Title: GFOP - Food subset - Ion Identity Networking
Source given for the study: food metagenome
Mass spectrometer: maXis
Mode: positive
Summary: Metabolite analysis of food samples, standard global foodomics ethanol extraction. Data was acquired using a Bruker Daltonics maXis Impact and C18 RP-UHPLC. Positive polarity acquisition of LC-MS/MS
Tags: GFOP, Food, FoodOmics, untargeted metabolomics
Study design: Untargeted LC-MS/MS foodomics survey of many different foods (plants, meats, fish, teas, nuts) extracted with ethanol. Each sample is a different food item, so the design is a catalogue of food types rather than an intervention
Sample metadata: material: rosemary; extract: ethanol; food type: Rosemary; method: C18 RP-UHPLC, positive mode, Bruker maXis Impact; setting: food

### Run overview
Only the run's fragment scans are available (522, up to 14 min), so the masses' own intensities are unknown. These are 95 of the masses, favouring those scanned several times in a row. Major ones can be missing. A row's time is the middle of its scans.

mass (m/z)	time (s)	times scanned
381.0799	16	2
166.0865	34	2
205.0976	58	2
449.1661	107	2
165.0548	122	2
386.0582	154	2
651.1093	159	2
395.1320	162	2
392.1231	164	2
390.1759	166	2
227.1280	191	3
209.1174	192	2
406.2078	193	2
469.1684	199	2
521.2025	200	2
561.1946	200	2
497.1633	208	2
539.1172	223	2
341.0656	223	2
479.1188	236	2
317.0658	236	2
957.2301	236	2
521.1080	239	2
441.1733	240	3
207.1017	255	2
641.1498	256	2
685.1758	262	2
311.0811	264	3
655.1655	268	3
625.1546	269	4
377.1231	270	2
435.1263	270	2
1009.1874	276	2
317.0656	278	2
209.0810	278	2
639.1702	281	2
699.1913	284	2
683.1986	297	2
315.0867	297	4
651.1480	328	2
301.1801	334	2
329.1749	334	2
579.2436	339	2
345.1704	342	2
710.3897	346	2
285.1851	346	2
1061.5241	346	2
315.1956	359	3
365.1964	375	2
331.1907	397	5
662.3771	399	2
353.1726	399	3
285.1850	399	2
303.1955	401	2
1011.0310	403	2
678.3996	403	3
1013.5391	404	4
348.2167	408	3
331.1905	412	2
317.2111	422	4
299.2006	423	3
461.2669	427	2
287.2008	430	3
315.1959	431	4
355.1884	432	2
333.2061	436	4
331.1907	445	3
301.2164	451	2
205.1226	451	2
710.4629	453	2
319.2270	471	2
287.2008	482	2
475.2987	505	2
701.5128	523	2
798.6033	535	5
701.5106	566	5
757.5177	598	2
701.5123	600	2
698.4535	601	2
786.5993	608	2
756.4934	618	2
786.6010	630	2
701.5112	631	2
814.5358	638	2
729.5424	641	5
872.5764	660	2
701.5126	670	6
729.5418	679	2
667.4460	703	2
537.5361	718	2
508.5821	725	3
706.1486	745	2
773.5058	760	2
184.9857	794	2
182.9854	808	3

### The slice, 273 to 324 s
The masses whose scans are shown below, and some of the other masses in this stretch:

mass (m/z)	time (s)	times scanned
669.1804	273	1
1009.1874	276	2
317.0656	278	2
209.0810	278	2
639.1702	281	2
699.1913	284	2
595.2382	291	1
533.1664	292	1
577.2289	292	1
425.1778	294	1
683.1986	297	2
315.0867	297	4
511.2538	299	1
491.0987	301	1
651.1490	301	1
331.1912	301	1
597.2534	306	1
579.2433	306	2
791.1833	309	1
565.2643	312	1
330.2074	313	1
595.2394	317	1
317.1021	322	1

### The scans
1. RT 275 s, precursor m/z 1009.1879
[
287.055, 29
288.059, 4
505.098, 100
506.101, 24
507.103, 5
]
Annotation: Ion formula C46H41O26+; adduct and structure open. Class: Flavonoids.
Fragment ions:
  287.055 C15H11O6+
  505.098 C23H21O13+

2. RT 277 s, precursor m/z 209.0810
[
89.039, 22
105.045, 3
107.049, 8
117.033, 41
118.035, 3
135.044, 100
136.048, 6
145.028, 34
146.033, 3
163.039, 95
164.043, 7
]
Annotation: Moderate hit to Ethyl caffeate, CCOC(=O)C=Cc1ccc(O)c(O)c1; C11H12O4 as [M+H]+. The formula is firmer than the structure. Compound class: Phenylpropanoids and polyketides > Cinnamic acids and derivatives.
Fragment ions:
  89.039 C7H5+
  107.049 C7H7O+
  117.033 C8H5O+ loss of C3H8O3
  135.044 C8H7O2+ loss of C3H6O2
  145.028 C9H5O2+
  163.039 C9H7O3+ loss of C2H6O

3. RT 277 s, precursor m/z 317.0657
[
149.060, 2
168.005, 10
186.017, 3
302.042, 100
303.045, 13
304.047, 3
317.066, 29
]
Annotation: Ion formula C16H13O7+; adduct and structure open. Class: Flavonoids.
Fragment ions:
  302.042 C15H10O7+•
  317.066 C16H13O7+ (precursor)

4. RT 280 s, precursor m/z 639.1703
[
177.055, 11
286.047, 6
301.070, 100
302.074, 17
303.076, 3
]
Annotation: Ion formula C32H31O14+; adduct and structure open. Class: Flavonoids.
Fragment ions:
  177.055 C10H9O3+
  301.070 C16H13O6+

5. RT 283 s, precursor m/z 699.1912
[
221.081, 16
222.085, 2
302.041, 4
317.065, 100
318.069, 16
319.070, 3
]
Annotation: Ion formula C34H35O16+; adduct and structure open. Class: Flavonoids.
Fragment ions:
  221.081 C12H13O4+
  317.065 C16H13O7+

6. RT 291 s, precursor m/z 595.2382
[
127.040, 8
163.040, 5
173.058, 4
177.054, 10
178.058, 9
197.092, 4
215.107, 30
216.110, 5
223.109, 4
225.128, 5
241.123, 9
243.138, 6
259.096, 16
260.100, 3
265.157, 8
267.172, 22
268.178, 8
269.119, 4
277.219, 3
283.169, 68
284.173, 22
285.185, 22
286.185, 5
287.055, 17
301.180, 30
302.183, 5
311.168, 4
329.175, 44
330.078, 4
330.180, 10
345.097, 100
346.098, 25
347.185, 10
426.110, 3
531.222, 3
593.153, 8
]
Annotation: Tentative composition C29H39O13+.
Fragment ions:
  127.040 C6H7O3+
  163.040 C9H7O3+
  177.054 C10H9O3+
  215.107 C14H15O2+
  225.128 C16H17O+
  241.123 C16H17O2+
  243.138 C16H19O2+
  259.096 C15H15O4+
  283.169 C19H23O2+
  285.185 C19H25O2+
  287.055 C15H11O6+
  301.180 C19H25O3+
  329.175 C20H25O4+
  345.097 C18H17O7+
  347.185 C20H27O5+

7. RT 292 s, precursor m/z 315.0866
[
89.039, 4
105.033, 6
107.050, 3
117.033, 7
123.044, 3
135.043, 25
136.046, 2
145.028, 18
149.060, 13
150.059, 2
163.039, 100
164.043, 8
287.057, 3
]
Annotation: Likely formula C17H14O6 ([M+H]+, ion C17H15O6+).
Possible structures for C17H14O6 [M+H]+ (probability):
  3,4-Dihydroxycinnamoyl-(Z)-2-(3,4-dihydroxyphenyl)ethenol, O=C(C=Cc1ccc(O)c(O)c1)OC=Cc1ccc(O)c(O)c1 (0.27)
  O=C(C=Cc1ccc(O)c(O)c1)Cc1ccc(O)cc1C(=O)O (0.06)
  O=C(C=Cc1ccc(O)c(O)c1)OC=Cc1cc(O)cc(O)c1 (0.04)
  other (0.63)
Fragment ions:
  105.033 C7H5O+
  117.033 C8H5O+
  135.043 C8H7O2+
  145.028 C9H5O2+
  149.060 C9H9O2+
  163.039 C9H7O3+

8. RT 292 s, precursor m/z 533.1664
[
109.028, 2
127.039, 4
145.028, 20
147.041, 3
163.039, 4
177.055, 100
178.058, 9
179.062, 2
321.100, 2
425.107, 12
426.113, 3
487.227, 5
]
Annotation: Likely formula C26H28O12 ([M+H]+, ion C26H29O12+).
Fragment ions:
  127.039 C6H7O3+
  145.028 C9H5O2+
  177.055 C10H9O3+
  425.107 C19H21O11+

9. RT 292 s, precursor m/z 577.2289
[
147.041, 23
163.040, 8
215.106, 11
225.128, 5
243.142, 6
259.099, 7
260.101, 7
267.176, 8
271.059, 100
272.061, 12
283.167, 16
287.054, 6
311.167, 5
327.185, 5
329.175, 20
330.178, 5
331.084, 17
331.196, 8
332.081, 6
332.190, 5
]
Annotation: Tentative composition C29H37O12+. This ion alone may not settle the call.
Fragment ions:
  163.040 C9H7O3+
  215.106 C14H15O2+
  271.059 C15H11O5+
  329.175 C20H25O4+

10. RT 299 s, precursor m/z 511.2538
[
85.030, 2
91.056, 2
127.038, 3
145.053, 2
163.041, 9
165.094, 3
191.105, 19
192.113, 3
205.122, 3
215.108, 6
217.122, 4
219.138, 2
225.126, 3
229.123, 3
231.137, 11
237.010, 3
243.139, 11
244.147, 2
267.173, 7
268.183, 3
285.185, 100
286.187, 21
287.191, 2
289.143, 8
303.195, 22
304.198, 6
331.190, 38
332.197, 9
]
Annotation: Likely formula C26H38O10 ([M+H]+, ion C26H39O10+).
Fragment ions:
  243.139 C16H19O2+
  285.185 C19H25O2+
  289.143 C17H21O4+
  303.195 C19H27O3+
  331.190 C20H27O4+

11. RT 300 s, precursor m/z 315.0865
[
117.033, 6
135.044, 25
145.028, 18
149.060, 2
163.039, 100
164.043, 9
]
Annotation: Likely formula C17H14O6 ([M+H]+, ion C17H15O6+).
Possible structures for C17H14O6 [M+H]+ (probability):
  3,4-Dihydroxycinnamoyl-(Z)-2-(3,4-dihydroxyphenyl)ethenol, O=C(C=Cc1ccc(O)c(O)c1)OC=Cc1ccc(O)c(O)c1 (0.27)
  O=C(C=Cc1ccc(O)c(O)c1)Cc1ccc(O)cc1C(=O)O (0.06)
  O=C(C=Cc1ccc(O)c(O)c1)OC=Cc1cc(O)cc(O)c1 (0.04)
  other (0.63)
Fragment ions:
  117.033 C8H5O+
  135.044 C8H7O2+
  145.028 C9H5O2+
  163.039 C9H7O3+

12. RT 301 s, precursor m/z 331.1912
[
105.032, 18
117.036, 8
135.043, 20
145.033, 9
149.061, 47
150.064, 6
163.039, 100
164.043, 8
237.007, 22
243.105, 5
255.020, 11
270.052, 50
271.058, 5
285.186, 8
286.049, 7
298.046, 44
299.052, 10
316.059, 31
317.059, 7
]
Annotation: Tentative composition C20H27O4+.

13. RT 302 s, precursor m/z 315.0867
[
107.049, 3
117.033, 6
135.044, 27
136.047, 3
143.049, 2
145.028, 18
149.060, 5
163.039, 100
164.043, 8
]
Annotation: Likely formula C17H14O6 ([M+H]+, ion C17H15O6+).
Possible structures for C17H14O6 [M+H]+ (probability):
  3,4-Dihydroxycinnamoyl-(Z)-2-(3,4-dihydroxyphenyl)ethenol, O=C(C=Cc1ccc(O)c(O)c1)OC=Cc1ccc(O)c(O)c1 (0.27)
  O=C(C=Cc1ccc(O)c(O)c1)Cc1ccc(O)cc1C(=O)O (0.06)
  O=C(C=Cc1ccc(O)c(O)c1)OC=Cc1cc(O)cc(O)c1 (0.04)
  other (0.63)
Fragment ions:
  117.033 C8H5O+
  135.044 C8H7O2+
  145.028 C9H5O2+
  149.060 C9H9O2+
  163.039 C9H7O3+

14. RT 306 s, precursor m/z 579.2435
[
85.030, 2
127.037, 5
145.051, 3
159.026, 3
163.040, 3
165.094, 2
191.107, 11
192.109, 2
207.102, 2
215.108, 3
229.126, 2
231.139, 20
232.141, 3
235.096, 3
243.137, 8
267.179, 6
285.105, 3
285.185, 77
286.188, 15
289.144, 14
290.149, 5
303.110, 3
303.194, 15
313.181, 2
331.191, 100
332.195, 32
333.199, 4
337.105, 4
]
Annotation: Tentative composition C29H39O12+.
Fragment ions:
  191.107 C12H15O2+
  231.139 C15H19O2+
  285.185 C19H25O2+
  289.144 C17H21O4+
  331.191 C20H27O4+

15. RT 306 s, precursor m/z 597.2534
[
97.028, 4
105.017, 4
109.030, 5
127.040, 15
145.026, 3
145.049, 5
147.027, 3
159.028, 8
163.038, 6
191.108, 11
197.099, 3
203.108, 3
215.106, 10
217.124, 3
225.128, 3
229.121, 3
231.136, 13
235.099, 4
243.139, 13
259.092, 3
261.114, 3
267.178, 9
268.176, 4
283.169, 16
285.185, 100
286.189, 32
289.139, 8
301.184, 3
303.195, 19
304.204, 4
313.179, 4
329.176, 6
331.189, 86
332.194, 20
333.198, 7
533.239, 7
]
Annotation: Likely formula C29H40O13 ([M+H]+, ion C29H41O13+).
Fragment ions:
  127.040 C6H7O3+
  145.049 C6H9O4+
  159.028 C6H7O5+
  163.038 C9H7O3+
  215.106 C14H15O2+
  243.139 C16H19O2+
  283.169 C19H23O2+
  285.185 C19H25O2+
  303.195 C19H27O3+
  329.176 C20H25O4+
  331.189 C20H27O4+
  533.239 C28H37O10+ loss of CH2O2 + H2O

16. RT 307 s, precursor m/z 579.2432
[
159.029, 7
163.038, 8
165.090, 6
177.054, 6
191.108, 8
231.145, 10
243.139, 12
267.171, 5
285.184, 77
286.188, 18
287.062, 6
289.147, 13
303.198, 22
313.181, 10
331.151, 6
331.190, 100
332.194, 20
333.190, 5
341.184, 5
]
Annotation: Elutes with scan 15, and together they fit one molecule, C29H40O13, as [M+H]+ there and [M+H-H2O]+ here. That would make the ion C29H39O12+.
Fragment ions:
  159.029 C6H7O5+
  165.090 C10H13O2+
  243.139 C16H19O2+
  285.184 C19H25O2+
  287.062 C8H15O11+
  313.181 C20H25O3+
  331.190 C20H27O4+
  333.190 C16H29O7+

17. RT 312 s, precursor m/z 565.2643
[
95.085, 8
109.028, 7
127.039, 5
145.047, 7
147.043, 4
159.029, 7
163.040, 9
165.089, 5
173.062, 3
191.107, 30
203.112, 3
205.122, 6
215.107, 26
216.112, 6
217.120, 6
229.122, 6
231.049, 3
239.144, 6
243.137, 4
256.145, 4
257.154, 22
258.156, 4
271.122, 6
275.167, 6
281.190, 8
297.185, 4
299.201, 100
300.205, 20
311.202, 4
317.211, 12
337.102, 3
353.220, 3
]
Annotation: Likely formula C29H40O11 ([M+H]+, ion C29H41O11+). Class: Prenol lipids.
Fragment ions:
  95.085 C7H11+
  109.028 C6H5O2+
  127.039 C6H7O3+
  147.043 C9H7O2+
  159.029 C6H7O5+
  163.040 C9H7O3+
  191.107 C12H15O2+
  205.122 C13H17O2+
  215.107 C14H15O2+
  229.122 C15H17O2+
  243.137 C16H19O2+
  257.154 C17H21O2+
  281.190 C20H25O+
  299.201 C20H27O2+
  317.211 C20H29O3+

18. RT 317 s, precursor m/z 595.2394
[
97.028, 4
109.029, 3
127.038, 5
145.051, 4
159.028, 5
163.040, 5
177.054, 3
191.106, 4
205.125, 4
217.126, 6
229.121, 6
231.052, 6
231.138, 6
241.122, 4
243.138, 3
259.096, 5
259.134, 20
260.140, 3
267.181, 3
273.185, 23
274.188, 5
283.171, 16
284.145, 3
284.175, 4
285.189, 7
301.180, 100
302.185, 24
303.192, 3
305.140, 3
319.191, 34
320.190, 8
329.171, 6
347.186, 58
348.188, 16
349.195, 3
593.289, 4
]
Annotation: Ion formula C29H39O13+; adduct and structure open.
Fragment ions:
  127.038 C6H7O3+
  159.028 C6H7O5+
  163.040 C9H7O3+
  231.138 C15H19O2+
  241.122 C16H17O2+
  259.096 C15H15O4+
  259.134 C16H19O3+
  273.185 C18H25O2+
  301.180 C19H25O3+
  319.191 C19H27O4+
  347.186 C20H27O5+

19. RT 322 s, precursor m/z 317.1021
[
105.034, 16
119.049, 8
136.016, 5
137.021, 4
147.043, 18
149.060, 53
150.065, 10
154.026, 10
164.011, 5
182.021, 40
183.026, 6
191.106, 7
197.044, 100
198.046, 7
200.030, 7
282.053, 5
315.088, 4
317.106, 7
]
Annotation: Likely formula C17H16O6 ([M+H]+, ion C17H17O6+).
Fragment ions:
  105.034 C7H5O+
  119.049 C8H7O+
  149.060 C9H9O2+
  182.021 C8H6O5+•
  197.044 C9H9O5+

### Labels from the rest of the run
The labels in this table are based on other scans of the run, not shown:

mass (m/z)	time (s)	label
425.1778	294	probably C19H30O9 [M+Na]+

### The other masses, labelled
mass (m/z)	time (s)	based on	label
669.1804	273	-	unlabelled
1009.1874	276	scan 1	C46H41O26+
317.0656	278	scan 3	C16H13O7+
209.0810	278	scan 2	tentatively Ethyl caffeate or an isomer, C11H12O4 [M+H]+
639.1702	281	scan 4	C32H31O14+
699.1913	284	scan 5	C34H35O16+
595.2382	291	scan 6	tentatively C29H39O13+
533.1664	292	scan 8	probably C26H28O12 [M+H]+
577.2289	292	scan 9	tentatively C29H37O12+
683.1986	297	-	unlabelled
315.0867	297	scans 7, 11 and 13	probably C17H14O6 [M+H]+
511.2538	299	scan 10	probably C26H38O10 [M+H]+
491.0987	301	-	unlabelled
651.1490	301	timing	probably [2M+Na]+ of the molecule that gives 315.0867 (C17H14O6)
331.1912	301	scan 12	tentatively C20H27O4+
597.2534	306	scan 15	probably C29H40O13 [M+H]+
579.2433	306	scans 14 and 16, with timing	probably [M+H-H2O]+ of the molecule that gives 597.2534 (C29H40O13)
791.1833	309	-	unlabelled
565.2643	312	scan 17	probably C29H40O11 [M+H]+
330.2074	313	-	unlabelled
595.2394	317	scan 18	C29H39O13+
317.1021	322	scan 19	probably C17H16O6 [M+H]+

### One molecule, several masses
- At 297 s, 2 masses probably come from one molecule, C17H14O6: 315.0867 [M+H]+ and 651.1490 [2M+Na]+.
- At 306 s, 2 masses probably come from one molecule, C29H40O13: 597.2534 [M+H]+ and 579.2433 [M+H-H2O]+.